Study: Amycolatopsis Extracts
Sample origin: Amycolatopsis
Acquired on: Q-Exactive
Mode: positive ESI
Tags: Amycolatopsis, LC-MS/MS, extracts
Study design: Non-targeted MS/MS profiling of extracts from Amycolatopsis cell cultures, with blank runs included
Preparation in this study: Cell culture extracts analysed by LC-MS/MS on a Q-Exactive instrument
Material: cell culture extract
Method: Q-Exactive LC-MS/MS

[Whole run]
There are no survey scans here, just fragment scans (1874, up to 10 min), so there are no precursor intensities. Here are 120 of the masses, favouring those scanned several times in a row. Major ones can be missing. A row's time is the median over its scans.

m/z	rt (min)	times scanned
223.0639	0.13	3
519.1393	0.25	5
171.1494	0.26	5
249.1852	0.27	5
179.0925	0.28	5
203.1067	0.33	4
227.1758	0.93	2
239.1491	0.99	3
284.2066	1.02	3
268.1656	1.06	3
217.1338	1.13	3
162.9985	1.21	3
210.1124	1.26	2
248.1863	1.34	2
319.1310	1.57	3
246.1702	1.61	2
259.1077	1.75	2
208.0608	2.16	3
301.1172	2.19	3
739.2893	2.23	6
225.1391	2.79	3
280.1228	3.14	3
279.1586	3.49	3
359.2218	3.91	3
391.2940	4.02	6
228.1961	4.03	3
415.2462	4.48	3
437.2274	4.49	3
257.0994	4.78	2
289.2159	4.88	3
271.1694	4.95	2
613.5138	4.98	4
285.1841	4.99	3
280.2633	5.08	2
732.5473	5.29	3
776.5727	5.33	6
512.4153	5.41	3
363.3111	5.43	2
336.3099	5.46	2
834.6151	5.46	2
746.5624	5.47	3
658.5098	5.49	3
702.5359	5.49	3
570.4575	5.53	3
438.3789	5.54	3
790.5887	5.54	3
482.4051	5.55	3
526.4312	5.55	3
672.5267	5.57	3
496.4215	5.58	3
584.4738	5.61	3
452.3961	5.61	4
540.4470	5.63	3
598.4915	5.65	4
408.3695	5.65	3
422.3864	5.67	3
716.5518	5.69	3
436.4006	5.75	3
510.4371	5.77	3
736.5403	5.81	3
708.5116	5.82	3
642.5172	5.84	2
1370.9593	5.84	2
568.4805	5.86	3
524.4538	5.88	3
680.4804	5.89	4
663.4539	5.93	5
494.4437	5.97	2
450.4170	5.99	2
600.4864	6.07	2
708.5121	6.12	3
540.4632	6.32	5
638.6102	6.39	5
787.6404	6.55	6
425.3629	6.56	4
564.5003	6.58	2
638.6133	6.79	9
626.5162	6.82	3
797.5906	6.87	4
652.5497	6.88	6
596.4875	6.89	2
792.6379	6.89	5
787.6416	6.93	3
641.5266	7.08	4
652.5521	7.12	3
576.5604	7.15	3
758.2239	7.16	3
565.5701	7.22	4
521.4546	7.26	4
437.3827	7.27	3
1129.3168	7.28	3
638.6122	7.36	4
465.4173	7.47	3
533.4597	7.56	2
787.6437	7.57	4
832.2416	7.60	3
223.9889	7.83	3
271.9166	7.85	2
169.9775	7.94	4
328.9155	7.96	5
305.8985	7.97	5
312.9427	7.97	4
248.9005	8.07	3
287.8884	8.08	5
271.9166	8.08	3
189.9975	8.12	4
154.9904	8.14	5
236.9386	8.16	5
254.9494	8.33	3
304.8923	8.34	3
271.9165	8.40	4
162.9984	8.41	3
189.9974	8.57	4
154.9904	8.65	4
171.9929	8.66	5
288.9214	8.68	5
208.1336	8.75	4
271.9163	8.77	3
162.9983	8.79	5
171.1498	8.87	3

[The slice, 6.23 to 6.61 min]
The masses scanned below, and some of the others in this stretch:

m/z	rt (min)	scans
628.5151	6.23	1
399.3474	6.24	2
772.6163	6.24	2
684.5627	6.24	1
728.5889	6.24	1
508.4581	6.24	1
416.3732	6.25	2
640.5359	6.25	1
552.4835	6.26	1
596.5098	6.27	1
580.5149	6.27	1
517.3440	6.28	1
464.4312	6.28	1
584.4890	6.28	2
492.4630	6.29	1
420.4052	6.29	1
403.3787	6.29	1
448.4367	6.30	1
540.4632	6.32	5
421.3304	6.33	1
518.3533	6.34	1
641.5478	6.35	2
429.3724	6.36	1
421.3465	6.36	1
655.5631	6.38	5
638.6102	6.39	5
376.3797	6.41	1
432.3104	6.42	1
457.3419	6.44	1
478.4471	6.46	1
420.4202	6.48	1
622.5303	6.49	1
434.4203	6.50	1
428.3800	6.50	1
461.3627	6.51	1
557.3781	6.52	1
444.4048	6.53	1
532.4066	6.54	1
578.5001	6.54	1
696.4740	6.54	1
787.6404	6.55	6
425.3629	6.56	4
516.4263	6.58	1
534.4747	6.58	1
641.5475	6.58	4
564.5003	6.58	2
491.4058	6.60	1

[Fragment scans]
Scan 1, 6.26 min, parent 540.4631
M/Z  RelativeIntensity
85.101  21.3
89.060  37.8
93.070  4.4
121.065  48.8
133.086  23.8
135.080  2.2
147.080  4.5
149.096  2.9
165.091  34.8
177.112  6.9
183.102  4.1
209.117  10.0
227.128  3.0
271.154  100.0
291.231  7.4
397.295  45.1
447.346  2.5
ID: Likely formula C32H58O5 ([M+NH4]+, ion C32H62NO5+). Estimated probability 0.95.
Peaks:
- 85.101: C6H13+
- 93.070: C7H9+
- 121.065: C8H9O+
- 147.080: C10H11O+
- 165.091: C10H13O2+
- 183.102: C10H15O3+
- 209.117: C12H17O3+
- 271.154: C14H23O5+
- 291.231: C19H31O2+
- 397.295: C23H41O5+

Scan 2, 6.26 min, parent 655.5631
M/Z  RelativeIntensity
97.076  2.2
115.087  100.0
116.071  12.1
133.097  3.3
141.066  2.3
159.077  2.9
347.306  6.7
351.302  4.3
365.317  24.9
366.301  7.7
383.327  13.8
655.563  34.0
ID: Likely formula C38H74N2O6 ([M+H]+, ion C38H75N2O6+). Estimated probability 0.98. Class: Carboxylic acids and derivatives.
Candidates for C38H74N2O6 [M+H]+, with the chance of each:
- 0.09 CC(C)CCCCCCCCCCCC(CC(=O)NC(CCCN)C(=O)O)OC(=O)CC(O)CCCCCCCCCCC(C)C (in silico)
- 0.03 CC(C)CCCCCCCCCCCC(O)CC(=O)NC(CCCNC(=O)CC(O)CCCCCCCCCCC(C)C)C(=O)O (in silico)
- 0.88 other
Peaks:
- 115.087: C5H11N2O+
- 116.071: C5H10NO2+
- 347.306: C22H39N2O+
- 351.302: C21H39N2O2+
- 365.317: C22H41N2O2+
- 366.301: C22H40NO3+
- 383.327: C22H43N2O3+
- 655.563: C38H75N2O6+ precursor

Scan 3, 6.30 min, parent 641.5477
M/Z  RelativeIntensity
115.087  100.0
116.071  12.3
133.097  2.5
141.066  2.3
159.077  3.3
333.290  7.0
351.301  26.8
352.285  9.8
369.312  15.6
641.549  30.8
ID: Likely formula C37H72N2O6 ([M+H]+, ion C37H73N2O6+). Estimated probability 0.96. Class: Carboxylic acids and derivatives.
Candidates for C37H72N2O6 [M+H]+, with the chance of each:
- 0.12 CCCCCCCCCCCCCC(O)CC(=O)OC(CCCCCCCCCCCCC)CC(=O)NC(CCCN)C(=O)O (in silico)
- 0.05 CC(C)CCCCCCCCCCC(O)CC(=O)OC(CCCCCCCCCCC(C)C)CC(=O)NC(CCCN)C(=O)O (in silico)
- 0.83 other
Peaks:
- 115.087: C5H11N2O+
- 116.071: C5H10NO2+
- 333.290: C21H37N2O+
- 351.301: C21H39N2O2+
- 352.285: C21H38NO3+
- 369.312: C21H41N2O3+
- 641.549: C37H73N2O6+ precursor

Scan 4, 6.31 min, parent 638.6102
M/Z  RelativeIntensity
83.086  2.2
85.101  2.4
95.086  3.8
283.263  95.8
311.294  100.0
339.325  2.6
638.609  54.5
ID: The ion is C40H80NO4+. Estimated probability 0.95.
Peaks:
- 283.263: C18H35O2+
- 311.294: C20H39O2+
- 638.609: C40H80NO4+ precursor

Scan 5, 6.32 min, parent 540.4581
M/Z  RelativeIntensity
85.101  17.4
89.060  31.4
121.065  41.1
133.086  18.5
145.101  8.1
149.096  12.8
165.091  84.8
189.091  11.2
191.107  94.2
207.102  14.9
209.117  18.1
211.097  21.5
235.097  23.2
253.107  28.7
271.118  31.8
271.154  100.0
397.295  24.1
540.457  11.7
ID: Low-mass fragments fit 149.096 C10H13O+, 145.101 C11H13+, 89.060 C4H9O2+, 85.101 C6H13+. Formula: undetermined. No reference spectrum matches.

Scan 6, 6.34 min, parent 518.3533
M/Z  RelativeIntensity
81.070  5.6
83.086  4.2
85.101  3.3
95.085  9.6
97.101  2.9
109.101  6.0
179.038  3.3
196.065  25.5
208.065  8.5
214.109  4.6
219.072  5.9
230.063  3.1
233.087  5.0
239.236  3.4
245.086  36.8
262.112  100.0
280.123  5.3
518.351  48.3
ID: Low-mass fragments fit 109.101 C8H13+, 95.085 C7H11+, 81.070 C6H9+. Formula: undetermined. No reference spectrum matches.

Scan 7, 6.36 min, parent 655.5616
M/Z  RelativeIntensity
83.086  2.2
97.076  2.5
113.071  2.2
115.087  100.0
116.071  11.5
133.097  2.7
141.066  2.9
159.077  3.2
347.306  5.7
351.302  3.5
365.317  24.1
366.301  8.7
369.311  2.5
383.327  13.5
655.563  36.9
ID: Likely formula C38H74N2O6 ([M+H]+, ion C38H75N2O6+). Estimated probability 0.98. Class: Carboxylic acids and derivatives.
Candidates for C38H74N2O6 [M+H]+, with the chance of each:
- 0.09 CC(C)CCCCCCCCCCCC(CC(=O)NC(CCCN)C(=O)O)OC(=O)CC(O)CCCCCCCCCCC(C)C (in silico)
- 0.03 CC(C)CCCCCCCCCCCC(O)CC(=O)NC(CCCNC(=O)CC(O)CCCCCCCCCCC(C)C)C(=O)O (in silico)
- 0.88 other
Peaks:
- 115.087: C5H11N2O+
- 116.071: C5H10NO2+
- 347.306: C22H39N2O+
- 365.317: C22H41N2O2+
- 366.301: C22H40NO3+
- 383.327: C22H43N2O3+
- 655.563: C38H75N2O6+ precursor

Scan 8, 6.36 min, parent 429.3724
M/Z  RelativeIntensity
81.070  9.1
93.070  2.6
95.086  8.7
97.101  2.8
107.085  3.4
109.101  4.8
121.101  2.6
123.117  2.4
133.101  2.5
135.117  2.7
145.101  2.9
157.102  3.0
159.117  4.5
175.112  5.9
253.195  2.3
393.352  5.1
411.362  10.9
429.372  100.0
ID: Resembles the [M+H]+ spectrum of 7-Oxocholesterol (CC(C)CCCC(C)C1CCC2C3C(=O)C=C4CC(O)CCC4(C)C3CCC12C, m/z 401.3414); the precursor differs by +C2H4. That gives C29H48O2 ([M+H]+). Treat the relationship as a lead only.
Peaks:
- 81.070: C6H9+
- 93.070: C7H9+
- 95.086: C7H11+
- 97.101: C7H13+
- 107.085: C8H11+
- 109.101: C8H13+
- 121.101: C9H13+
- 123.117: C9H15+
- 133.101: C10H13+
- 135.117: C10H15+
- 145.101: C11H13+
- 157.102: C12H13+
- 159.117: C12H15+
- 175.112: C12H15O+
- 393.352: C29H45+ (2 H2O lost)
- 411.362: C29H47O+ (H2O lost)
- 429.372: C29H49O2+ precursor

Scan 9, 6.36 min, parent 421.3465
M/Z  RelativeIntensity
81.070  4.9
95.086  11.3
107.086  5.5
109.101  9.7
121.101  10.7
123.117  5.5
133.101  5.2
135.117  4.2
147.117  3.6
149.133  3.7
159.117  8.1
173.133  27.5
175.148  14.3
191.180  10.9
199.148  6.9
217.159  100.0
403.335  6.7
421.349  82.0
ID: The ion is C30H45O+. Estimated probability 0.98.
Peaks:
- 81.070: C6H9+
- 95.086: C7H11+
- 107.086: C8H11+
- 109.101: C8H13+
- 121.101: C9H13+
- 123.117: C9H15+
- 133.101: C10H13+
- 135.117: C10H15+
- 159.117: C12H15+
- 173.133: C13H17+
- 175.148: C13H19+
- 191.180: C14H23+
- 199.148: C15H19+
- 217.159: C15H21O+
- 403.335: C30H43+ (H2O lost)
- 421.349: C30H45O+ precursor

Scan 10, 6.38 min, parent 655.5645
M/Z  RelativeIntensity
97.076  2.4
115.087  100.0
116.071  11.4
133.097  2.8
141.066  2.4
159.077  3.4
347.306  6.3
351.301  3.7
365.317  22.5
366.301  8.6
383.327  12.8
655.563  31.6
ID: Likely formula C38H74N2O6 ([M+H]+, ion C38H75N2O6+). Estimated probability 0.98. Class: Carboxylic acids and derivatives.
Candidates for C38H74N2O6 [M+H]+, with the chance of each:
- 0.09 CC(C)CCCCCCCCCCCC(CC(=O)NC(CCCN)C(=O)O)OC(=O)CC(O)CCCCCCCCCCC(C)C (in silico)
- 0.03 CC(C)CCCCCCCCCCCC(O)CC(=O)NC(CCCNC(=O)CC(O)CCCCCCCCCCC(C)C)C(=O)O (in silico)
- 0.88 other
Peaks:
- 115.087: C5H11N2O+
- 116.071: C5H10NO2+
- 347.306: C22H39N2O+
- 365.317: C22H41N2O2+
- 366.301: C22H40NO3+
- 383.327: C22H43N2O3+
- 655.563: C38H75N2O6+ precursor

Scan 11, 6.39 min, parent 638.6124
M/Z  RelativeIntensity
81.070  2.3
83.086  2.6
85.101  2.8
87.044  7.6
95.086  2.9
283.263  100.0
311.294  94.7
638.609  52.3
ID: The ion is C40H80NO4+. Estimated probability 0.95.
Peaks:
- 87.044: C4H7O2+
- 283.263: C18H35O2+
- 311.294: C20H39O2+
- 638.609: C40H80NO4+ precursor

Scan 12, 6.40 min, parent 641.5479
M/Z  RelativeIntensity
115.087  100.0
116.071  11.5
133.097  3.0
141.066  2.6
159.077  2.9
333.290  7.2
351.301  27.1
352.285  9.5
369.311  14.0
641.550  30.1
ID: Likely formula C37H72N2O6 ([M+H]+, ion C37H73N2O6+). Estimated probability 0.96. Class: Carboxylic acids and derivatives.
Candidates for C37H72N2O6 [M+H]+, with the chance of each:
- 0.12 CCCCCCCCCCCCCC(O)CC(=O)OC(CCCCCCCCCCCCC)CC(=O)NC(CCCN)C(=O)O (in silico)
- 0.05 CC(C)CCCCCCCCCCC(O)CC(=O)OC(CCCCCCCCCCC(C)C)CC(=O)NC(CCCN)C(=O)O (in silico)
- 0.83 other
Peaks:
- 115.087: C5H11N2O+
- 116.071: C5H10NO2+
- 333.290: C21H37N2O+
- 351.301: C21H39N2O2+
- 352.285: C21H38NO3+
- 369.311: C21H41N2O3+
- 641.550: C37H73N2O6+ precursor

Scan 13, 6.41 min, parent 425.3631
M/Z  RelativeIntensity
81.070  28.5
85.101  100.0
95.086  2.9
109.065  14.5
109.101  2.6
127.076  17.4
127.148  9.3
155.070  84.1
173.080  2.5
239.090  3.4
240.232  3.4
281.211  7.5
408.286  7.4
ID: Level 3: C26H48O4 | [M+H]+ | DINCH or isomer | CC(C)CCCCCCOC(=O)C1CCCCC1C(=O)OCCCCCCC(C)C.
Peaks:
- 81.070: C6H9+
- 85.101: C6H13+
- 109.065: C7H9O+
- 127.076: C7H11O2+
- 127.148: C9H19+
- 155.070: C8H11O3+
- 281.211: C17H29O3+

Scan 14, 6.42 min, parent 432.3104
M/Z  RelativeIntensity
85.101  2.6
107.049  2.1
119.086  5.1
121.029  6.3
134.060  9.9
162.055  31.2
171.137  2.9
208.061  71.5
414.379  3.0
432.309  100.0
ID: Likely formula C26H41NO4 ([M+H]+, ion C26H42NO4+). Estimated probability 0.89.
Peaks:
- 119.086: C9H11+
- 121.029: C7H5O2+
- 134.060: C8H8NO+
- 162.055: C9H8NO2+
- 171.137: C10H19O2+
- 208.061: C10H10NO4+
- 432.309: C26H42NO4+ precursor

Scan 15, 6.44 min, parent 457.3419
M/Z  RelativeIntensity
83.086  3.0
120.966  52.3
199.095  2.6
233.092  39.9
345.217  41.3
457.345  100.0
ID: [M+Na]+ of C24H51O4P, probably Tris(2-ethylhexyl)phosphate, CCCCC(CC)COP(=O)(OCC(CC)CCCC)OCC(CC)CCCC. Estimated probability 0.84. Class: Organic phosphoric acids and derivatives.
Candidates for C24H51O4P [M+Na]+, with the chance of each:
- 0.84 Tris(2-ethylhexyl)phosphate, CCCCC(CC)COP(=O)(OCC(CC)CCCC)OCC(CC)CCCC
- 0.05 trioctyl phosphate, CCCCCCCCOP(=O)(OCCCCCCCC)OCCCCCCCC
- 0.11 other
Peaks:
- 83.086: C6H11+
- 233.092: C8H19NaO4P+
- 345.217: C16H35NaO4P+
- 457.345: C24H51NaO4P+ precursor

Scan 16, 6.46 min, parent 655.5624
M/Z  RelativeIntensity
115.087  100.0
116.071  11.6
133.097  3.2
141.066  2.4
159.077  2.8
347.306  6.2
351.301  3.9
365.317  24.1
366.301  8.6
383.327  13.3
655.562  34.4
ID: Likely formula C38H74N2O6 ([M+H]+, ion C38H75N2O6+). Estimated probability 0.98. Class: Carboxylic acids and derivatives.
Candidates for C38H74N2O6 [M+H]+, with the chance of each:
- 0.09 CC(C)CCCCCCCCCCCC(CC(=O)NC(CCCN)C(=O)O)OC(=O)CC(O)CCCCCCCCCCC(C)C (in silico)
- 0.03 CC(C)CCCCCCCCCCCC(O)CC(=O)NC(CCCNC(=O)CC(O)CCCCCCCCCCC(C)C)C(=O)O (in silico)
- 0.88 other
Peaks:
- 115.087: C5H11N2O+
- 116.071: C5H10NO2+
- 347.306: C22H39N2O+
- 365.317: C22H41N2O2+
- 366.301: C22H40NO3+
- 383.327: C22H43N2O3+
- 655.562: C38H75N2O6+ precursor

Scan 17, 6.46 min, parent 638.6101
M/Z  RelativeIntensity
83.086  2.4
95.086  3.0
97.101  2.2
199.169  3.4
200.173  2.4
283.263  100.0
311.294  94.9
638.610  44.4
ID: The ion is C40H80NO4+. Estimated probability 0.95.
Peaks:
- 283.263: C18H35O2+
- 311.294: C20H39O2+
- 638.610: C40H80NO4+ precursor

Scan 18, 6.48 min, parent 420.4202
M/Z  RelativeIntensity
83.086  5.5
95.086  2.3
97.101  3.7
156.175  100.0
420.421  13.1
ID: Likely formula C28H53NO ([M+H]+, ion C28H54NO+). Estimated probability 0.71.
Peaks:
- 83.086: C6H11+
- 156.175: C10H22N+
- 420.421: C28H54NO+ precursor

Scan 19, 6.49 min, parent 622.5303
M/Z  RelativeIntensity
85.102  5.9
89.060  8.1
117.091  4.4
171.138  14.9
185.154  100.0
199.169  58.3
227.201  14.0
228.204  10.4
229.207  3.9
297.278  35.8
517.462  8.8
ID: Low-mass fragments fit 89.060 C4H9O2+, 85.102 C6H13+. Formula candidates: C40H68N3O2+, score 0.37. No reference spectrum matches.

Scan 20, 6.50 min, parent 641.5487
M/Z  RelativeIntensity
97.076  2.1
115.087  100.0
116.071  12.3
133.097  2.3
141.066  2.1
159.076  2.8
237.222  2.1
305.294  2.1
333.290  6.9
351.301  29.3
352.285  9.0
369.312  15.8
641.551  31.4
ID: Likely formula C37H72N2O6 ([M+H]+, ion C37H73N2O6+). Estimated probability 0.96. Class: Carboxylic acids and derivatives.
Candidates for C37H72N2O6 [M+H]+, with the chance of each:
- 0.12 CCCCCCCCCCCCCC(O)CC(=O)OC(CCCCCCCCCCCCC)CC(=O)NC(CCCN)C(=O)O (in silico)
- 0.05 CC(C)CCCCCCCCCCC(O)CC(=O)OC(CCCCCCCCCCC(C)C)CC(=O)NC(CCCN)C(=O)O (in silico)
- 0.83 other
Peaks:
- 115.087: C5H11N2O+
- 116.071: C5H10NO2+
- 333.290: C21H37N2O+
- 351.301: C21H39N2O2+
- 352.285: C21H38NO3+
- 369.312: C21H41N2O3+
- 641.551: C37H73N2O6+ precursor

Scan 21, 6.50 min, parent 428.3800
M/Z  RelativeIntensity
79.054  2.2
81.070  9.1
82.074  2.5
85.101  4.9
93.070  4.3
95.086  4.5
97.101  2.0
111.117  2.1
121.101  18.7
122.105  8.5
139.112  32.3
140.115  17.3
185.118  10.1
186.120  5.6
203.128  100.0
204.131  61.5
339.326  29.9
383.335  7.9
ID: Low-mass fragments fit 121.101 C9H13+, 81.070 C6H9+. Formula: undetermined. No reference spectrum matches.

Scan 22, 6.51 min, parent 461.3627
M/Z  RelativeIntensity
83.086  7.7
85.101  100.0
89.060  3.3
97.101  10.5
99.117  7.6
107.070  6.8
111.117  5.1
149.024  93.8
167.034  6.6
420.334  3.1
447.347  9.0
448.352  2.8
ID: The ion is C29H49O4+. Estimated probability 0.99.
Peaks:
- 83.086: C6H11+
- 85.101: C6H13+
- 97.101: C7H13+
- 99.117: C7H15+
- 107.070: C4H11O3+
- 111.117: C8H15+
- 149.024: C8H5O3+
- 167.034: C8H7O4+
- 447.347: C28H47O4+ (CH2 lost)

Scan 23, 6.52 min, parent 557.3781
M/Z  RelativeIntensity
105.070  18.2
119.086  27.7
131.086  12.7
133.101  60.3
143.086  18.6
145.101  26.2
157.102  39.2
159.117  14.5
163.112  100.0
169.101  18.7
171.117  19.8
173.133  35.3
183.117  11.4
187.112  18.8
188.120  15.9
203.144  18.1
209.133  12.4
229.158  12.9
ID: Formula candidates: C41H49O+, score 0.67. The first would be C41H48O as [M+H]+. If C41H49O+: fragments: 229.158 C16H21O+, 209.133 C16H17+, 203.144 C14H19O+, 187.112 C13H15O+, 183.117 C14H15+, 173.133 C13H17+, 171.117 C13H15+, 169.101 C13H13+, 163.112 C11H15O+, 159.117 C12H15+, 157.102 C12H13+, 145.101 C11H13+, 143.086 C11H11+, 133.101 C10H13+, 131.086 C10H11+, 119.086 C9H11+, 105.070 C8H9+. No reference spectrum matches.

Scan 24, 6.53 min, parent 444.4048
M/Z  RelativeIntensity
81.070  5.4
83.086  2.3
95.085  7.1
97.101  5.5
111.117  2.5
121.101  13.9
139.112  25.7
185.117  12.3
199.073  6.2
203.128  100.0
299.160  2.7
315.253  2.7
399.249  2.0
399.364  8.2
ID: Likely formula C26H50O4 ([M+NH4]+, ion C26H54NO4+). Estimated probability 0.96. Class: Fatty Acyls.
Candidates for C26H50O4 [M+NH4]+, with the chance of each:
- 0.27 Dioctyl sebacate, CCCCCCCCOC(=O)CCCCCCCCC(=O)OCCCCCCCC
- 0.06 dioctan-3-yl decanedioate, CCCCCC(CC)OC(=O)CCCCCCCCC(=O)OC(CC)CCCCC
- 0.05 10-O-octan-3-yl 1-O-octyl decanedioate, CCCCCCCCOC(=O)CCCCCCCCC(=O)OC(CC)CCCCC
- 0.05 bis (2ethylhexyl) sebacate, CCCCC(CC)COC(=O)CCCCCCCCC(=O)OCC(CC)CCCC
- 0.04 dioctan-2-yl decanedioate, CCCCCCC(C)OC(=O)CCCCCCCCC(=O)OC(C)CCCCCC
- 0.53 other
Peaks:
- 81.070: C6H9+
- 95.085: C7H11+
- 97.101: C7H13+
- 121.101: C9H13+
- 139.112: C9H15O+
- 185.117: C10H17O3+
- 203.128: C10H19O4+

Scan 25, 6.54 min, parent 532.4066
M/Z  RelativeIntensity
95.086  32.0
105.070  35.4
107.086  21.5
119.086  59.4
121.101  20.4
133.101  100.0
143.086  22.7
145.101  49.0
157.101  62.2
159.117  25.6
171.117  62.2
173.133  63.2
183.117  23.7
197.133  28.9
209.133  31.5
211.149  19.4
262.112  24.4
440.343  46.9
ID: Low-mass fragments fit 173.133 C13H17+, 171.117 C13H15+, 159.117 C12H15+, 157.101 C12H13+, 145.101 C11H13+, 143.086 C11H11+, 133.101 C10H13+, 121.101 C9H13+, 119.086 C9H11+, 107.086 C8H11+, 105.070 C8H9+, 95.086 C7H11+. Formula: undetermined. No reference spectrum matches.

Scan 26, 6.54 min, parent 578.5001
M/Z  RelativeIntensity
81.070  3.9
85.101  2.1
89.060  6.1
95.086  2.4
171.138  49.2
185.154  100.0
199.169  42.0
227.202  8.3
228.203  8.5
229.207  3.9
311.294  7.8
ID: Likely formula C32H64O7 ([M+NH4]+, ion C32H68NO7+). Estimated probability 0.97. Class: Fatty Acyls.
Candidates for C32H64O7 [M+NH4]+, with the chance of each:
- 0.24 CCCCCCCCCCCCCOCCOCCOCCOCCOCCOC(=O)CCCCCCCC
- 0.09 CCCCCCCCCCCCOCCOCCOCCOCCOCCOC(=O)CCCCCCCCC
- 0.67 other
Peaks:
- 171.138: C10H19O2+
- 185.154: C11H21O2+
- 199.169: C12H23O2+
- 227.202: C14H27O2+
- 311.294: C20H39O2+

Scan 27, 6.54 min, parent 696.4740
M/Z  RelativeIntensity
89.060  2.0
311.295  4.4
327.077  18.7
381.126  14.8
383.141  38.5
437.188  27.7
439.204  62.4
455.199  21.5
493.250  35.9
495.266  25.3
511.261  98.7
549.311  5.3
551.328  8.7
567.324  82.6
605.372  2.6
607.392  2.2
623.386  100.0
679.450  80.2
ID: Best ion formula, uncertain: C42H67NO5P+. Estimated probability 0.62.
Peaks:
- 311.295: C20H39O2+
- 327.077: C18H16O4P+
- 381.126: C22H22O4P+
- 383.141: C22H24O4P+
- 439.204: C26H32O4P+
- 455.199: C26H32O5P+
- 495.266: C30H40O4P+
- 511.261: C30H40O5P+
- 551.328: C34H48O4P+
- 567.324: C34H48O5P+
- 623.386: C38H56O5P+ (C4H11N lost)
- 679.450: C42H64O5P+ (NH3 lost)

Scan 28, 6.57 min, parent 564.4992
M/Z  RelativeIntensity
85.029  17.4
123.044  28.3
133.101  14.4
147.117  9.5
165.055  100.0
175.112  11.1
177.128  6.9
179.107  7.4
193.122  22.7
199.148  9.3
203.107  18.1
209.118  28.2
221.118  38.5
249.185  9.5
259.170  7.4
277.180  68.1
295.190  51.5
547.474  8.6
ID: Likely formula C35H62O4 ([M+NH4]+, ion C35H66NO4+). Estimated probability 0.96.
Peaks:
- 85.029: C4H5O2+
- 123.044: C7H7O2+
- 133.101: C10H13+
- 147.117: C11H15+
- 165.055: C9H9O3+
- 175.112: C12H15O+
- 177.128: C12H17O+
- 179.107: C11H15O2+
- 193.122: C12H17O2+
- 199.148: C15H19+
- 203.107: C13H15O2+
- 209.118: C12H17O3+
- 221.118: C13H17O3+
- 249.185: C16H25O2+
- 259.170: C17H23O2+
- 277.180: C17H25O3+
- 295.190: C17H27O4+
- 547.474: C35H63O4+ (NH3 lost)

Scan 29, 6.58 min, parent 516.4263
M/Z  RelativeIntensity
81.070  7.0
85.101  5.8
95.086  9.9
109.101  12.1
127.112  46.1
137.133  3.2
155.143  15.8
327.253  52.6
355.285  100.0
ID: Likely formula C29H54O6 ([M+NH4]+, ion C29H58NO6+). Estimated probability 0.97. Class: Glycerolipids.
Peaks:
- 81.070: C6H9+
- 85.101: C6H13+
- 95.086: C7H11+
- 109.101: C8H13+
- 127.112: C8H15O+
- 155.143: C10H19O+
- 327.253: C19H35O4+
- 355.285: C21H39O4+

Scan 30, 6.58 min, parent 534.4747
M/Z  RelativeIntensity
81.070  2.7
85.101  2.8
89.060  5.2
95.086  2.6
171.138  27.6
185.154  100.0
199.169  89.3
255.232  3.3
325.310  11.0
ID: Low-mass fragments fit 89.060 C4H9O2+. Formula candidates: C30H64NO6+, score 0.49. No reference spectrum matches.

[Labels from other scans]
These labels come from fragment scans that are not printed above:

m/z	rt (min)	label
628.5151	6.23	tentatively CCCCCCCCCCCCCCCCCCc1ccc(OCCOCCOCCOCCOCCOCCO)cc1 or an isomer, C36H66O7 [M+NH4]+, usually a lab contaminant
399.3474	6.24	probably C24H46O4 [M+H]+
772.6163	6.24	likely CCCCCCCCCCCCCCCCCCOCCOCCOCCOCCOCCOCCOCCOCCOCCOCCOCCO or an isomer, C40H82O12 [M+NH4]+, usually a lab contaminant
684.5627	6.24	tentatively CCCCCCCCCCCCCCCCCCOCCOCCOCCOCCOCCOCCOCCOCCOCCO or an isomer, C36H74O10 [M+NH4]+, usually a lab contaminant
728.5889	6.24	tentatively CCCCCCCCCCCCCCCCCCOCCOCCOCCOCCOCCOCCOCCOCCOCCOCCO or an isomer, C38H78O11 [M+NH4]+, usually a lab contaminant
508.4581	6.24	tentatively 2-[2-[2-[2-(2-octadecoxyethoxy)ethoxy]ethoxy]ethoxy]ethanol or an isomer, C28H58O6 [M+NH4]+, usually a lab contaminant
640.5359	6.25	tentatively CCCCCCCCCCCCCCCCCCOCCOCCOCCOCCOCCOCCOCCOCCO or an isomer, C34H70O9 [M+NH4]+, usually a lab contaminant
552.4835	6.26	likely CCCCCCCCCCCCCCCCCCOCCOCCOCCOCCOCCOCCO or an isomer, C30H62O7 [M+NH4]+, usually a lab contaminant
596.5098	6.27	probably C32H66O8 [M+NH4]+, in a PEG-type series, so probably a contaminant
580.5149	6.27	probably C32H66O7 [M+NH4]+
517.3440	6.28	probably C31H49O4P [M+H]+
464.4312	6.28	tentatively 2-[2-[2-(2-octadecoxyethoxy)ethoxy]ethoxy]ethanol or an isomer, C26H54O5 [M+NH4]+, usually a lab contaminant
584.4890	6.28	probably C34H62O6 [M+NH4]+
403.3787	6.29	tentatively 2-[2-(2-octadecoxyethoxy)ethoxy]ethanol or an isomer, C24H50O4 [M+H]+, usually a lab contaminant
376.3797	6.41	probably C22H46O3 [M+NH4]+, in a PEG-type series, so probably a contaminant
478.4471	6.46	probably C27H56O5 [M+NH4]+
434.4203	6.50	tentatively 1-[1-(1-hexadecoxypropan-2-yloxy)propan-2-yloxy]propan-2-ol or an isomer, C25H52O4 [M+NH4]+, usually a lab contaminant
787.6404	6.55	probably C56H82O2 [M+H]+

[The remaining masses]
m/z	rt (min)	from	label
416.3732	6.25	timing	probably [M+NH4]+ of the molecule that gives 399.3474 (C24H46O4)
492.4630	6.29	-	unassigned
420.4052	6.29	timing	probably [M+NH4]+ of the molecule that gives 403.3787 (tentatively 2-[2-(2-octadecoxyethoxy)ethoxy]ethanol or an isomer), usually a lab contaminant
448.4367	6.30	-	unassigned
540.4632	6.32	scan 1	probably C32H58O5 [M+NH4]+
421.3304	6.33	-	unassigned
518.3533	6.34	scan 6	unassigned
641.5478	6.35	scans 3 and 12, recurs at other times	probably C37H72N2O6 [M+H]+ (perhaps background, or a peak's tail)
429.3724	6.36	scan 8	probably C29H48O2 [M+H]+
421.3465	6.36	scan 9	C30H45O+
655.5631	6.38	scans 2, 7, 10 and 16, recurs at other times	probably C38H74N2O6 [M+H]+ (perhaps background, or a peak's tail)
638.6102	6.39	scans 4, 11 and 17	C40H80NO4+
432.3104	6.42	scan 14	probably C26H41NO4 [M+H]+
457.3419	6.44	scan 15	likely Tris(2-ethylhexyl)phosphate, C24H51O4P [M+Na]+, usually a lab contaminant
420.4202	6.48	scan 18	probably C28H53NO [M+H]+
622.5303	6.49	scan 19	unassigned
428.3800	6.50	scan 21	unassigned
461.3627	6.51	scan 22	C29H49O4+
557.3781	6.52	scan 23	unassigned
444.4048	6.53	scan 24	probably C26H50O4 [M+NH4]+
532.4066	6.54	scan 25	unassigned
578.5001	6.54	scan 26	probably C32H64O7 [M+NH4]+
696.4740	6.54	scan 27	tentatively C42H67NO5P+
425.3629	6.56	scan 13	tentatively DINCH or an isomer, C26H48O4 [M+H]+, usually a lab contaminant
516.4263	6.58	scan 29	probably C29H54O6 [M+NH4]+
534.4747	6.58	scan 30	unassigned
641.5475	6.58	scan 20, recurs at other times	probably C37H72N2O6 [M+H]+ (perhaps background, or a peak's tail)
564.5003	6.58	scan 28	probably C35H62O4 [M+NH4]+
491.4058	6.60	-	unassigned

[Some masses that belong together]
- At 6.24 min, 2 masses probably come from one molecule, C24H46O4: 399.3474 [M+H]+ and 416.3732 [M+NH4]+.
- At 6.29 min, 2 masses probably come from one molecule, tentatively 2-[2-(2-octadecoxyethoxy)ethoxy]ethanol or an isomer (C24H50O4), usually a lab contaminant: 403.3787 [M+H]+ and 420.4052 [M+NH4]+.